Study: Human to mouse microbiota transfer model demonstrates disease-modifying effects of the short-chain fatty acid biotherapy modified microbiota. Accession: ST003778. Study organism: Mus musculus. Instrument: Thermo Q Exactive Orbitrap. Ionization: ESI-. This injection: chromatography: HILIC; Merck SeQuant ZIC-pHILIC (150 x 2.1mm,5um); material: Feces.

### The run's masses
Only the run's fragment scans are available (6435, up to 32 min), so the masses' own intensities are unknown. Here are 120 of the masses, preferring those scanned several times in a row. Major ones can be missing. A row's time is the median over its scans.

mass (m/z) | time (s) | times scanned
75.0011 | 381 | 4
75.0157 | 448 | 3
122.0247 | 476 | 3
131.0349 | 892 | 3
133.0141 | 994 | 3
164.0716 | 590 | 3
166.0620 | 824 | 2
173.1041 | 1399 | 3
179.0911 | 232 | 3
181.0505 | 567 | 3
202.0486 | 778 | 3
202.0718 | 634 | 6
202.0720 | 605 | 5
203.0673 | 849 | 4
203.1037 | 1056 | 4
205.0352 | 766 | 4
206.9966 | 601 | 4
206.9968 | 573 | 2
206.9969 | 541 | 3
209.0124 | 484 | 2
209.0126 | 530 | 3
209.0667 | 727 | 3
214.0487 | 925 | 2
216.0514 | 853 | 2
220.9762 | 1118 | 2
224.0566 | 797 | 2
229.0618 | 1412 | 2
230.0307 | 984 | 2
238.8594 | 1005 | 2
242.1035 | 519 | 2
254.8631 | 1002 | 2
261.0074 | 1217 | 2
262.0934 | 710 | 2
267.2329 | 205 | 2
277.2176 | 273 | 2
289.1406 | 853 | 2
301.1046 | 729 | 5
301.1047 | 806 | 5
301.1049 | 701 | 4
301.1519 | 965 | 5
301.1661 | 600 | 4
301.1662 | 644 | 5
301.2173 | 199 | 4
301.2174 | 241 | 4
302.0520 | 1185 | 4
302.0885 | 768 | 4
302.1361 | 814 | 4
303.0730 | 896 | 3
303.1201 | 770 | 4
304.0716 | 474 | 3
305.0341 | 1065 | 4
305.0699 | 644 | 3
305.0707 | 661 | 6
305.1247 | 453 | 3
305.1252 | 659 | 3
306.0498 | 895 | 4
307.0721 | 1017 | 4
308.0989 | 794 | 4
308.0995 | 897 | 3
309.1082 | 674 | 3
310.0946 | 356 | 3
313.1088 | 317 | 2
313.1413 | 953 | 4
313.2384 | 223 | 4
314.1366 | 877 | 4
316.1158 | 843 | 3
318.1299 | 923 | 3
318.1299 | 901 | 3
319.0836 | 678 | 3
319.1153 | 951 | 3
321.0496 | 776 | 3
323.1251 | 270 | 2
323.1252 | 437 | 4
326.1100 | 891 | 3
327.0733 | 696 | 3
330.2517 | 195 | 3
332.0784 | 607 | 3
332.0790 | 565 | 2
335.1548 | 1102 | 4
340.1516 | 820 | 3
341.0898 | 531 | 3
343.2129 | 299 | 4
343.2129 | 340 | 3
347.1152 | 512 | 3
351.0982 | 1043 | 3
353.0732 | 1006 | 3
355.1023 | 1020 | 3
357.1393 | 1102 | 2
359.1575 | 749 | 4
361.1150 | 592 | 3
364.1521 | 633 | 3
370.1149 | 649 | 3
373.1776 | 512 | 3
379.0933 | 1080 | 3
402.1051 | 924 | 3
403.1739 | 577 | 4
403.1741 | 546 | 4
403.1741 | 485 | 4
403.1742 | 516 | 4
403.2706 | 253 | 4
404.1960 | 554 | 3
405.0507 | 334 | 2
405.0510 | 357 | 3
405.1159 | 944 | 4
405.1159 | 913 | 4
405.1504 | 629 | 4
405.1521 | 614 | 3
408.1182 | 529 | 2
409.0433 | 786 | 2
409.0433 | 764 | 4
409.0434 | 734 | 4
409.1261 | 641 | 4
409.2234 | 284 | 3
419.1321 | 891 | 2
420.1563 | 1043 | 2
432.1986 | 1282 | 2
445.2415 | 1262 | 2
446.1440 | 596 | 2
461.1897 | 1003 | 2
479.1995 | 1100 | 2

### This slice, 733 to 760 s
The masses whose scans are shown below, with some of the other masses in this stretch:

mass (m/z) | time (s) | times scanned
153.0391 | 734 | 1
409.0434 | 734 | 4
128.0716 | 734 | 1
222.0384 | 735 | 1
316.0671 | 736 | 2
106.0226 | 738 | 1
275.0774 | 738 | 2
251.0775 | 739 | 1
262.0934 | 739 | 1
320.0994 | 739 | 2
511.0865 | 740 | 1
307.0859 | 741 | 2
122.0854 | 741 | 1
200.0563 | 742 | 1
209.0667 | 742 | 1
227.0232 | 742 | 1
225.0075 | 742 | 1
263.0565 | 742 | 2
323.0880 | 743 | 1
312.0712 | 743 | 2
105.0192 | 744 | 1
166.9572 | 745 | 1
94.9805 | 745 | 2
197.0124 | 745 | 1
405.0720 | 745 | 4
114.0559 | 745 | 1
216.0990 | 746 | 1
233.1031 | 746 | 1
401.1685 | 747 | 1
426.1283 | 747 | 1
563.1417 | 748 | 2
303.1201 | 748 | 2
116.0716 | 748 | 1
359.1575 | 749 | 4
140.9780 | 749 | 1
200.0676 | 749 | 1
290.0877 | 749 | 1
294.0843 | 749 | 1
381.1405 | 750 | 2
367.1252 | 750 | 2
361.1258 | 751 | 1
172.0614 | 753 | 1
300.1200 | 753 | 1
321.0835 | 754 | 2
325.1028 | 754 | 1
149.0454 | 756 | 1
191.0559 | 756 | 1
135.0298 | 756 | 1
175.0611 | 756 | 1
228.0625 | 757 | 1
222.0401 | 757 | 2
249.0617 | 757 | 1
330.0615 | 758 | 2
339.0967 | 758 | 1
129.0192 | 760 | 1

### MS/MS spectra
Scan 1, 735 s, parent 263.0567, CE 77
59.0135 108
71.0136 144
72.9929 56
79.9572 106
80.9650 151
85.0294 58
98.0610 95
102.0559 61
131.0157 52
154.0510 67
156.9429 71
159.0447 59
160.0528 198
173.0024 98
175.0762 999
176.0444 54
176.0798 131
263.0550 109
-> C13H11O6-; most likely C13H12O6 as [M-H]-. No structure assigned.
Peaks:
  m/z 263.0550 C13H11O6- (precursor)
  m/z 175.0762 C11H11O2- loss of C2O4
  m/z 160.0528 C10H8O2-•
  m/z 159.0447 C10H7O2-
  m/z 85.0294 C4H5O2-
  m/z 72.9929 C2HO3-
  m/z 71.0136 C3H3O2-
  m/z 59.0135 C2H3O2-

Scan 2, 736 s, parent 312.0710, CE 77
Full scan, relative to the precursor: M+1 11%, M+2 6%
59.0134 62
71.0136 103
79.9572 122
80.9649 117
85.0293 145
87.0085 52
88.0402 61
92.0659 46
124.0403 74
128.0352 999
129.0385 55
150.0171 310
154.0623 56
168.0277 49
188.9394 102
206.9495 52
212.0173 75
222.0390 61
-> Tentative composition C11H15NNaO8-. This ion alone may not settle the call.
Peaks:
  m/z 222.0390 C8H9NNaO5- loss of C3H6O3
  m/z 212.0173 C6H7NNaO6-
  m/z 168.0277 C5H7NNaO4-
  m/z 150.0171 C5H5NNaO3-
  m/z 128.0352 C5H6NO3-
  m/z 124.0403 C6H6NO2-
  m/z 88.0402 C3H6NO2-
  m/z 87.0085 C3H3O3-
  m/z 85.0293 C4H5O2-
  m/z 71.0136 C3H3O2-
  m/z 59.0134 C2H3O2-

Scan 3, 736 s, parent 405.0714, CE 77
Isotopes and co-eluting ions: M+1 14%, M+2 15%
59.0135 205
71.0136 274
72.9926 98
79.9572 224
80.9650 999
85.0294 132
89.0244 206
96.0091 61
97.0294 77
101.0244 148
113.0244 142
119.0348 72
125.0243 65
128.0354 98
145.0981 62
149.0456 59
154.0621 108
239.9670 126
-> Precursor loses C12H20O10 to 80.9650. Small ions: 154.0621 C6H8N3O2-, 149.0456 C5H9O5-, 145.0981 C6H13N2O2-, 128.0354 C5H6NO3-, 125.0243 C6H5O3-, 119.0348 C4H7O4-, 113.0244 C5H5O3-, 101.0244 C4H5O3-, 97.0294 C5H5O2-, 96.0091 C4H2NO2-, 89.0244 C3H5O3-, 85.0294 C4H5O2-, 72.9926 C2HO3-, 71.0136 C3H3O2-, 59.0135 C2H3O2-. Often a marker: 89.0244 (lactate); isomers are possible. Tentative formulas, best first: C13H17N4O9S-, score 0.19. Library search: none.

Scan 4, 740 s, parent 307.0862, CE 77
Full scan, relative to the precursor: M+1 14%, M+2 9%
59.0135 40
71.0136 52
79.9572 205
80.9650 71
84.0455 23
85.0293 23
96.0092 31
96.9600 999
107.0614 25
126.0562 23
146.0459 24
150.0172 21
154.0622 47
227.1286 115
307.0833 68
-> C12H19O7S-; most likely C12H20O7S as [M-H]-. No structure assigned.
Peaks:
  m/z 307.0833 C12H19O7S- (precursor)
  m/z 227.1286 C12H19O4- loss of SO3
  m/z 96.9600 HO4S-
  m/z 80.9650 HO3S-
  m/z 71.0136 C3H3O2-
  m/z 59.0135 C2H3O2-

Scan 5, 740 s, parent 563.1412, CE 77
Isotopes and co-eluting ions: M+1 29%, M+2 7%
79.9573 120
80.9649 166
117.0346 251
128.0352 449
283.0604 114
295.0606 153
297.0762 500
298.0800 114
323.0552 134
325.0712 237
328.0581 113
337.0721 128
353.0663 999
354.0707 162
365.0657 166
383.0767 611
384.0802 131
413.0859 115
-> C26H27O14-; most likely C26H28O14 as [M-H]-. No structure assigned.
Chance of each structure for C26H28O14 [M-H]-:
  Schaftoside, O=c1cc(-c2ccc(O)cc2)oc2c(C3OCC(O)C(O)C3O)c(O)c(C3OC(CO)C(O)C(O)C3O)c(O)c12 0.14
  Isoschaftoside, O=c1cc(-c2ccc(O)cc2)oc2c(C3OC(CO)C(O)C(O)C3O)c(O)c(C3OCC(O)C(O)C3O)c(O)c12 0.11
  Apigenin 6-C-glucoside 8-C-arabinoside, O=c1cc(-c2ccc(O)cc2)oc2c(C3OC(CO)C(O)C3O)c(O)c(C3OC(CO)C(O)C(O)C3O)c(O)c12 0.05
  O=c1cc(-c2ccc(O)cc2)oc2c(C3OC(CO)C(O)C(O)C3O)c(O)c(C3OC(CO)C(O)C3O)c(O)c12 0.03
  something else 0.67
Peaks:
  m/z 413.0859 C21H17O9-
  m/z 383.0767 C20H15O8-
  m/z 365.0657 C20H13O7-
  m/z 353.0663 C19H13O7-
  m/z 337.0721 C19H13O6-
  m/z 328.0581 C17H12O7-•
  m/z 325.0712 C18H13O6-
  m/z 323.0552 C18H11O6-
  m/z 297.0762 C17H13O5-
  m/z 295.0606 C17H11O5-
  m/z 283.0604 C16H11O5-
  m/z 117.0346 C8H5O-

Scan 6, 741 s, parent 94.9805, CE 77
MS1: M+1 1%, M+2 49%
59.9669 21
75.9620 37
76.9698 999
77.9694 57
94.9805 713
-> Reads as inorganic or metal-containing ion. A better scan would help confirm this.

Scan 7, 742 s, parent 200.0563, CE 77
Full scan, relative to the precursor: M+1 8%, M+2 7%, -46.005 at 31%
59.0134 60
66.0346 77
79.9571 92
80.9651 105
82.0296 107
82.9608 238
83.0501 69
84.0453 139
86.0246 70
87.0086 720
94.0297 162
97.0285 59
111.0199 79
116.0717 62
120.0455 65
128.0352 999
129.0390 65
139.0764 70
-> Ion formula C8H10NO5-; adduct and structure open.
Peaks:
  m/z 128.0352 C5H6NO3- loss of C3H4O2
  m/z 120.0455 C7H6NO- loss of CH4O4
  m/z 116.0717 C5H10NO2- loss of C3O3
  m/z 97.0285 C5H5O2-
  m/z 94.0297 C5H4NO-
  m/z 87.0086 C3H3O3-
  m/z 86.0246 C3H4NO2-
  m/z 84.0453 C4H6NO-
  m/z 83.0501 C5H7O-
  m/z 82.0296 C4H4NO-
  m/z 66.0346 C4H4N-
  m/z 59.0134 C2H3O2-

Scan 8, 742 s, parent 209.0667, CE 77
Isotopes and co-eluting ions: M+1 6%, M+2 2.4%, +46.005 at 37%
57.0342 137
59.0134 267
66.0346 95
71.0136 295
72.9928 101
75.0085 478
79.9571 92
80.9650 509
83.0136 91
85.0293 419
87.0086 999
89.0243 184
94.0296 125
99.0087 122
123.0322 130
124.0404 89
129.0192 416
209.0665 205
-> C7H13O7-; most likely C7H14O7 as [M-H]-. No structure assigned.
Peaks:
  m/z 209.0665 C7H13O7- (precursor)
  m/z 129.0192 C5H5O4-
  m/z 99.0087 C4H3O3-
  m/z 89.0243 C3H5O3-
  m/z 87.0086 C3H3O3-
  m/z 85.0293 C4H5O2-
  m/z 83.0136 C4H3O2-
  m/z 75.0085 C2H3O3-
  m/z 72.9928 C2HO3-
  m/z 71.0136 C3H3O2-
  m/z 59.0134 C2H3O2-
  m/z 57.0342 C3H5O-

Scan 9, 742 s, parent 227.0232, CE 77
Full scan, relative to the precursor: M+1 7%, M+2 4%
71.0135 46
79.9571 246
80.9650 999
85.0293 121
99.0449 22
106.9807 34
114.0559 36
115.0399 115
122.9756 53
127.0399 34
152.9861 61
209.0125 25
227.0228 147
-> C6H11O7S-; most likely C6H12O7S as [M-H]-. No structure assigned.
Peaks:
  m/z 227.0228 C6H11O7S- (precursor)
  m/z 152.9861 C3H5O5S- loss of C3H6O2
  m/z 122.9756 C2H3O4S-
  m/z 115.0399 C5H7O3-
  m/z 85.0293 C4H5O2-
  m/z 80.9650 HO3S-
  m/z 71.0135 C3H3O2-

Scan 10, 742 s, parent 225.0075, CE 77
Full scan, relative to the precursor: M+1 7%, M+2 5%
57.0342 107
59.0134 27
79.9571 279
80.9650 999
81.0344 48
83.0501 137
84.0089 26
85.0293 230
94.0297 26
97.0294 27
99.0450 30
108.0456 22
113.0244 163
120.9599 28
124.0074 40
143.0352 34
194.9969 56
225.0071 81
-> C6H9O7S-; most likely C6H10O7S as [M-H]-. No structure assigned.
Peaks:
  m/z 225.0071 C6H9O7S- (precursor)
  m/z 194.9969 C5H7O6S- loss of CH2O
  m/z 113.0244 C5H5O3-
  m/z 85.0293 C4H5O2-
  m/z 83.0501 C5H7O-
  m/z 81.0344 C5H5O-
  m/z 80.9650 HO3S-
  m/z 57.0342 C3H5O-

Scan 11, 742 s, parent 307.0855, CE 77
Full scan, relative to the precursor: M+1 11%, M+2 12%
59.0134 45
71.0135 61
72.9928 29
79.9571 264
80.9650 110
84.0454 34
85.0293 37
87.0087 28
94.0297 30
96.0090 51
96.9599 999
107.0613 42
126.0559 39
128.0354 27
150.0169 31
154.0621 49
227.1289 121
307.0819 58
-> C12H19O7S-; most likely C12H20O7S as [M-H]-. No structure assigned.
Peaks:
  m/z 307.0819 C12H19O7S- (precursor)
  m/z 227.1289 C12H19O4- loss of SO3
  m/z 96.9599 HO4S-
  m/z 80.9650 HO3S-
  m/z 71.0135 C3H3O2-
  m/z 59.0134 C2H3O2-

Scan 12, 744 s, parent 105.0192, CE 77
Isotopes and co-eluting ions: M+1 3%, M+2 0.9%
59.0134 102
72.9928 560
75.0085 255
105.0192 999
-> Ion formula C3H5O4-; adduct and structure open.
Peaks:
  m/z 105.0192 C3H5O4- (precursor)
  m/z 75.0085 C2H3O3- loss of CH2O
  m/z 72.9928 C2HO3- loss of CH4O
  m/z 59.0134 C2H3O2- loss of CH2O2

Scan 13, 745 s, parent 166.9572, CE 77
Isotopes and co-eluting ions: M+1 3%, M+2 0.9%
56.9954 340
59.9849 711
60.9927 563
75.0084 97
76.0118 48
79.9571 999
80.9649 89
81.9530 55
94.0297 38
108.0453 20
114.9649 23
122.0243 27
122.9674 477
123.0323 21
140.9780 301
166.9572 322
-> Reads as inorganic or metal-containing ion.

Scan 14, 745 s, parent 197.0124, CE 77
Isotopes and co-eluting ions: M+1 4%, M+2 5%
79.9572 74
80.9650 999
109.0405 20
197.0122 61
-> C5H9O6S-; most likely C5H10O6S as [M-H]-. No structure assigned.
Chance of each structure for C5H10O6S [M-H]-:
  2-hydroxy-5-sulfopentanoic acid, O=C(O)C(O)CCCS(=O)(=O)O 0.09
  5-hydroxy-3-sulfopentanoic acid, O=C(O)CC(CCO)S(=O)(=O)O 0.04
  3-hydroxy-4-methoxy-4-oxobutane-1-sulfonic acid, COC(=O)C(O)CCS(=O)(=O)O 0.03
  O=C(O)CCCC(O)S(=O)(=O)O (in silico) 0.03
  something else 0.81
Peaks:
  m/z 197.0122 C5H9O6S- (precursor)
  m/z 80.9650 HO3S-

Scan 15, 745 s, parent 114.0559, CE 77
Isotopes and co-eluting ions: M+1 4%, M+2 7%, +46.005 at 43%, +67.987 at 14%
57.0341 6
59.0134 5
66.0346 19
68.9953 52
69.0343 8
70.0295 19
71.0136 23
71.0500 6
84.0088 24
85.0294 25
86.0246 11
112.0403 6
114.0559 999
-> C5H8NO2-; most likely C5H9NO2 as [M-H]-. No structure assigned.
Chance of each structure for C5H9NO2 [M-H]-:
  Proline, O=C(O)C1CCCN1 0.37
  something else 0.63
Peaks:
  m/z 114.0559 C5H8NO2- (precursor)
  m/z 86.0246 C3H4NO2- loss of C2H4
  m/z 85.0294 C4H5O2- loss of CH3N
  m/z 84.0088 C3H2NO2- loss of C2H6
  m/z 71.0500 C4H7O- loss of HNCO
  m/z 71.0136 C3H3O2- loss of C2H5N
  m/z 70.0295 C3H4NO- loss of C2H4O
  m/z 69.0343 C4H5O- loss of CH3NO
  m/z 66.0346 C4H4N- loss of CH4O2
  m/z 59.0134 C2H3O2- loss of C3H5N
  m/z 57.0341 C3H5O- loss of C2H3NO

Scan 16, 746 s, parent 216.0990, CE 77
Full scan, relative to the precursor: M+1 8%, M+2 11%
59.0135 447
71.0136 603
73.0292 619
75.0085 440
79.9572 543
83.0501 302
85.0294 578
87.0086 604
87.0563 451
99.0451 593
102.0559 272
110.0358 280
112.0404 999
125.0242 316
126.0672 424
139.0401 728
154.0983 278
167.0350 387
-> Tentative composition C8H14N3O4-.
Peaks:
  m/z 154.0983 C7H12N3O- loss of CH2O3
  m/z 139.0401 C7H7O3- loss of CH7N3O
  m/z 126.0672 C5H8N3O- loss of C3H6O3
  m/z 125.0242 C6H5O3- loss of C2H9N3O
  m/z 112.0404 C5H6NO2-
  m/z 110.0358 C4H4N3O-
  m/z 102.0559 C4H8NO2-
  m/z 99.0451 C5H7O2-
  m/z 87.0563 C3H7N2O-
  m/z 87.0086 C3H3O3-
  m/z 85.0294 C4H5O2-
  m/z 83.0501 C5H7O-
  m/z 75.0085 C2H3O3-
  m/z 73.0292 C3H5O2-
  m/z 71.0136 C3H3O2-
  m/z 59.0135 C2H3O2-

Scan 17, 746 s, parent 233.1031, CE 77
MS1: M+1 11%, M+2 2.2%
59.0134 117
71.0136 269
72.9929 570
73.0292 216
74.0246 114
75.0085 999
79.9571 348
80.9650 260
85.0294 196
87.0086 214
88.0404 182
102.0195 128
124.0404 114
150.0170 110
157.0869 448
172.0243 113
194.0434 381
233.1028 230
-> Ion formula C10H17O6-; adduct and structure open.
Peaks:
  m/z 233.1028 C10H17O6- (precursor)
  m/z 157.0869 C8H13O3- loss of C2H4O3
  m/z 87.0086 C3H3O3-
  m/z 85.0294 C4H5O2-
  m/z 75.0085 C2H3O3-
  m/z 73.0292 C3H5O2-
  m/z 72.9929 C2HO3-
  m/z 71.0136 C3H3O2-
  m/z 59.0134 C2H3O2-

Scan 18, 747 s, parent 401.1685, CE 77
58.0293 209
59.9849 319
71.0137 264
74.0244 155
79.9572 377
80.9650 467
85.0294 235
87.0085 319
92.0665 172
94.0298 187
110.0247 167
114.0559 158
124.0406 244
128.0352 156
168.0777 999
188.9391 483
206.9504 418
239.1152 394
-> Precursor loses C6H10O5 to 239.1152. Small ions: 168.0777 C7H10N3O2-, 128.0352 C5H6NO3-, 124.0406 C6H6NO2-, 114.0559 C5H8NO2-, 110.0247 C5H4NO2-, 94.0298 C5H4NO-, 87.0085 C3H3O3-, 85.0294 C4H5O2-, 74.0244 C2H4NO2-, 71.0137 C3H3O2-, 58.0293 C2H4NO-. Often a marker: 74.0244 (glycinate); isomers are possible. No formula scored well. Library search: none. The spectrum may be mixed.

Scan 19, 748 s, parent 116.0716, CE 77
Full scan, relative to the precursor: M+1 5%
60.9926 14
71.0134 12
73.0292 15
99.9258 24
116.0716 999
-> C5H10NO2-; most likely C5H11NO2 as [M-H]-. No structure assigned.

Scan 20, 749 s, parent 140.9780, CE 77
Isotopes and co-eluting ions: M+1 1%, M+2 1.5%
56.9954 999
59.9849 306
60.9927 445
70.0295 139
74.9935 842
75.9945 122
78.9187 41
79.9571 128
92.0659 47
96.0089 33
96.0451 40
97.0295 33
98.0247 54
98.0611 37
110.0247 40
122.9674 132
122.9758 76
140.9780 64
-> Precursor loses H2O to 122.9674. No formula scored well. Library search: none.

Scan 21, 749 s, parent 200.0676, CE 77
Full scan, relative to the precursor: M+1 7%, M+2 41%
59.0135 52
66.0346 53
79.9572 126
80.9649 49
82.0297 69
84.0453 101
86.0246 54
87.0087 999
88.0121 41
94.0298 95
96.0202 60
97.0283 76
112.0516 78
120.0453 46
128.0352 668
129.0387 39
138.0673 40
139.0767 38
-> Tentative composition C7H10N3O4-.
Peaks:
  m/z 138.0673 C6H8N3O- loss of CH2O3
  m/z 128.0352 C5H6NO3- loss of C2H4N2O
  m/z 112.0516 C4H6N3O- loss of C3H4O3
  m/z 96.0202 C3H2N3O-
  m/z 94.0298 C5H4NO-
  m/z 87.0087 C3H3O3-
  m/z 86.0246 C3H4NO2-
  m/z 84.0453 C4H6NO-
  m/z 82.0297 C4H4NO-
  m/z 66.0346 C4H4N-
  m/z 59.0135 C2H3O2-

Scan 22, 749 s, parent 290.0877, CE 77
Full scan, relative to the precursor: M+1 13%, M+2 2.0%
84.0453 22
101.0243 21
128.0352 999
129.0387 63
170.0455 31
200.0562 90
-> C11H16NO8-; most likely C11H17NO8 as [M-H]-. No structure assigned.
Peaks:
  m/z 200.0562 C8H10NO5- loss of C3H6O3
  m/z 128.0352 C5H6NO3-

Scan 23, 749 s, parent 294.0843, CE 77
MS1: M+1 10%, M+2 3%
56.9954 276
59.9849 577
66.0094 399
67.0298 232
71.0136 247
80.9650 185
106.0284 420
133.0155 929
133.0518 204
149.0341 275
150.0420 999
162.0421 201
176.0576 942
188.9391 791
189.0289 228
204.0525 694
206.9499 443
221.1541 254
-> C11H12N5O5-; most likely C11H13N5O5 as [M-H]-. No structure assigned.
Peaks:
  m/z 204.0525 C8H6N5O2- loss of C3H6O3
  m/z 176.0576 C7H6N5O-
  m/z 162.0421 C6H4N5O-
  m/z 150.0420 C5H4N5O-
  m/z 149.0341 C5H3N5O-•
  m/z 133.0518 C6H5N4-
  m/z 106.0284 C4H2N4-•
  m/z 71.0136 C3H3O2-
  m/z 67.0298 C3H3N2-

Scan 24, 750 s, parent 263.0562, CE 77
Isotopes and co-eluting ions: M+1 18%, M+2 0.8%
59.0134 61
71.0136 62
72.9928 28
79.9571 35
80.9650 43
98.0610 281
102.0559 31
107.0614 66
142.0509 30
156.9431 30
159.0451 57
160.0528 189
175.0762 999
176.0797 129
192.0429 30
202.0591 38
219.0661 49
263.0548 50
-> C13H11O6-; most likely C13H12O6 as [M-H]-. No structure assigned.
Peaks:
  m/z 263.0548 C13H11O6- (precursor)
  m/z 219.0661 C12H11O4- loss of CO2
  m/z 175.0762 C11H11O2- loss of C2O4
  m/z 160.0528 C10H8O2-•
  m/z 159.0451 C10H7O2-
  m/z 71.0136 C3H3O2-
  m/z 59.0134 C2H3O2-

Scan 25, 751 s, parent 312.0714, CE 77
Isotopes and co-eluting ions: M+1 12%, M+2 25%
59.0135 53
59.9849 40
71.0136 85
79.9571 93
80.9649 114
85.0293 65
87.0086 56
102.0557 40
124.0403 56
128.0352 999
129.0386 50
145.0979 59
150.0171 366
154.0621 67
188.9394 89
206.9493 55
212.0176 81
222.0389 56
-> Tentative composition C11H15NNaO8-. This ion alone may not settle the call.
Peaks:
  m/z 222.0389 C8H9NNaO5- loss of C3H6O3
  m/z 212.0176 C6H7NNaO6-
  m/z 150.0171 C5H5NNaO3-
  m/z 128.0352 C5H6NO3-
  m/z 124.0403 C6H6NO2-
  m/z 102.0557 C4H8NO2-
  m/z 87.0086 C3H3O3-
  m/z 85.0293 C4H5O2-
  m/z 71.0136 C3H3O2-
  m/z 59.0135 C2H3O2-

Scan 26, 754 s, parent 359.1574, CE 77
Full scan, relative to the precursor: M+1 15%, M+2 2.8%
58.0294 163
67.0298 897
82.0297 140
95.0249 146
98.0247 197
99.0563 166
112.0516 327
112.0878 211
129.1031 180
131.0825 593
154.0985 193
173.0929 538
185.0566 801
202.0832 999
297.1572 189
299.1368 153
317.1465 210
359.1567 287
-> Precursor loses C2H2O to 317.1465, C2H4O2 to 299.1368. Tentative formulas, best first: C14H23N4O7-, score 0.85. Top candidate: [M-H]- of C14H24N4O7. Assuming C14H23N4O7-: peaks explained: 317.1465 C12H21N4O6-, 297.1572 C13H21N4O4-, 202.0832 C7H12N3O4-, 185.0566 C7H9N2O4-, 173.0929 C7H13N2O3-, 154.0985 C7H12N3O-, 131.0825 C5H11N2O2-, 129.1031 C6H13N2O-, 112.0878 C5H10N3-, 112.0516 C4H6N3O-, 99.0563 C4H7N2O-, 98.0247 C4H4NO2-, 95.0249 C4H3N2O-, 82.0297 C4H4NO-, 67.0298 C3H3N2-, 58.0294 C2H4NO-. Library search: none.

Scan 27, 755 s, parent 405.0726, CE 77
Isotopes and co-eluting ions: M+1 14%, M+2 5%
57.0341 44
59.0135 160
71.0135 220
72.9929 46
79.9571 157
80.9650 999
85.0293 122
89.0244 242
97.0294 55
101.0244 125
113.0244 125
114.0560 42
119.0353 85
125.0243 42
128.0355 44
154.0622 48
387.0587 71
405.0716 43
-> Small ions: 113.0244 C5H5O3-, 101.0244 C4H5O3-, 97.0294 C5H5O2-, 89.0244 C3H5O3-, 85.0293 C4H5O2-, 71.0135 C3H3O2-, 59.0135 C2H3O2-. Often a marker: 89.0244 (lactate); isomers are possible. Tentative formulas, best first: C13H17N4O9S-, score 0.17. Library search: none.

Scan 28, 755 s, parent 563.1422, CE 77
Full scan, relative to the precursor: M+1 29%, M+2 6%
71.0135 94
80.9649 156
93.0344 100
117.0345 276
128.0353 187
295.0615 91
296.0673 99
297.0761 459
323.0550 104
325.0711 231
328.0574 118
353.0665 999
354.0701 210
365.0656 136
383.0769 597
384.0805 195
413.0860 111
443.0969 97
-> C26H27O14-; most likely C26H28O14 as [M-H]-. No structure assigned.
Chance of each structure for C26H28O14 [M-H]-:
  Schaftoside, O=c1cc(-c2ccc(O)cc2)oc2c(C3OCC(O)C(O)C3O)c(O)c(C3OC(CO)C(O)C(O)C3O)c(O)c12 0.14
  Isoschaftoside, O=c1cc(-c2ccc(O)cc2)oc2c(C3OC(CO)C(O)C(O)C3O)c(O)c(C3OCC(O)C(O)C3O)c(O)c12 0.11
  Apigenin 6-C-glucoside 8-C-arabinoside, O=c1cc(-c2ccc(O)cc2)oc2c(C3OC(CO)C(O)C3O)c(O)c(C3OC(CO)C(O)C(O)C3O)c(O)c12 0.05
  O=c1cc(-c2ccc(O)cc2)oc2c(C3OC(CO)C(O)C(O)C3O)c(O)c(C3OC(CO)C(O)C3O)c(O)c12 0.03
  something else 0.67
Peaks:
  m/z 443.0969 C22H19O10-
  m/z 413.0860 C21H17O9-
  m/z 383.0769 C20H15O8-
  m/z 365.0656 C20H13O7-
  m/z 353.0665 C19H13O7-
  m/z 328.0574 C17H12O7-•
  m/z 325.0711 C18H13O6-
  m/z 323.0550 C18H11O6-
  m/z 297.0761 C17H13O5-
  m/z 295.0615 C17H11O5-
  m/z 117.0345 C8H5O-
  m/z 93.0344 C6H5O-
  m/z 71.0135 C3H3O2-

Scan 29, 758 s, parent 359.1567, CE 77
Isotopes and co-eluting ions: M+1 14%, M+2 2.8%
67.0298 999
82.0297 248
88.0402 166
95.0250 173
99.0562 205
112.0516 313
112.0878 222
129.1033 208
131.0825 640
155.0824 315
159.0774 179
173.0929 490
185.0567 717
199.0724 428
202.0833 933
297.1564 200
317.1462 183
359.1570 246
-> Precursor loses C2H2O to 317.1462. Tentative formulas, best first: C14H23N4O7-, score 0.87. Top candidate: [M-H]- of C14H24N4O7. Assuming C14H23N4O7-: fragments: 317.1462 C12H21N4O6-, 297.1564 C13H21N4O4-, 202.0833 C7H12N3O4-, 199.0724 C8H11N2O4-, 185.0567 C7H9N2O4-, 173.0929 C7H13N2O3-, 159.0774 C6H11N2O3-, 155.0824 C7H11N2O2-, 131.0825 C5H11N2O2-, 129.1033 C6H13N2O-, 112.0878 C5H10N3-, 112.0516 C4H6N3O-, 99.0562 C4H7N2O-, 95.0250 C4H3N2O-, 88.0402 C3H6NO2-, 82.0297 C4H4NO-, 67.0298 C3H3N2-. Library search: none.

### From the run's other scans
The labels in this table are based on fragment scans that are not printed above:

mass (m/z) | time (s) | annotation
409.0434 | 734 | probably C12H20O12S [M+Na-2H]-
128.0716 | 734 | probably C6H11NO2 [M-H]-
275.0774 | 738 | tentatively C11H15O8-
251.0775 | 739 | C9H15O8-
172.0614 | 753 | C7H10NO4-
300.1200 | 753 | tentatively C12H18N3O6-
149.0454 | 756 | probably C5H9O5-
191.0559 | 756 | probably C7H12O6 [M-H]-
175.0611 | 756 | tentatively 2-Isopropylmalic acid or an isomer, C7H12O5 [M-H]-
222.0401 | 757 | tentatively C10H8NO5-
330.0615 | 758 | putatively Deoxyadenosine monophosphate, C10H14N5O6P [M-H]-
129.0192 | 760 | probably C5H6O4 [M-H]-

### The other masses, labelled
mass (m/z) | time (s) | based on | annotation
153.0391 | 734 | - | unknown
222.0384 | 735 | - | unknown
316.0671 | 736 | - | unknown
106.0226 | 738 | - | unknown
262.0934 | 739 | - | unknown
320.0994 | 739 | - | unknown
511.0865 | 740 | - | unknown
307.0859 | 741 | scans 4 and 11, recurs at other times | probably C12H20O7S [M-H]- (perhaps background, or a peak's tail)
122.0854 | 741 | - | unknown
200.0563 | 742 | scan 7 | C8H10NO5-
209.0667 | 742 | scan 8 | probably C7H14O7 [M-H]-
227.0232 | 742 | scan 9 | probably C6H12O7S [M-H]-
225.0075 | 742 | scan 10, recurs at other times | probably C6H10O7S [M-H]- (perhaps background, or a peak's tail)
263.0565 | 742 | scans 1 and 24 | probably C13H12O6 [M-H]-
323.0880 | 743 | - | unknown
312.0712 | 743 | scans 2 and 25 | tentatively C11H15NNaO8-
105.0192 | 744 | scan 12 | C3H5O4-
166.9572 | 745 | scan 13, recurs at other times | probably an inorganic or metal-containing ion (perhaps background, or a peak's tail)
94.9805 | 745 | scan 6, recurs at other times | probably an inorganic or metal-containing ion (perhaps background, or a peak's tail)
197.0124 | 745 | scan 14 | probably C5H10O6S [M-H]-
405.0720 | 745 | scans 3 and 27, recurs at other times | unknown (perhaps background, or a peak's tail)
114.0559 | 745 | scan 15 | probably C5H9NO2 [M-H]-
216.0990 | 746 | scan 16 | tentatively C8H14N3O4-
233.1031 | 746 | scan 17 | C10H17O6-
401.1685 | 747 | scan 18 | unknown
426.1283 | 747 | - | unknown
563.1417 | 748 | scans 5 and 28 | probably C26H28O14 [M-H]-
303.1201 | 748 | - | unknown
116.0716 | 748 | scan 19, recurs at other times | probably C5H11NO2 [M-H]- (perhaps background, or a peak's tail)
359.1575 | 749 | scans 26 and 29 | unknown
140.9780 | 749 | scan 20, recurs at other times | unknown (perhaps background, or a peak's tail)
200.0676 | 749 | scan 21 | tentatively C7H10N3O4-
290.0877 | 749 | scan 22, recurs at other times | probably C11H17NO8 [M-H]- (perhaps background, or a peak's tail)
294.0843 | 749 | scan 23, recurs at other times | probably C11H13N5O5 [M-H]- (perhaps background, or a peak's tail)
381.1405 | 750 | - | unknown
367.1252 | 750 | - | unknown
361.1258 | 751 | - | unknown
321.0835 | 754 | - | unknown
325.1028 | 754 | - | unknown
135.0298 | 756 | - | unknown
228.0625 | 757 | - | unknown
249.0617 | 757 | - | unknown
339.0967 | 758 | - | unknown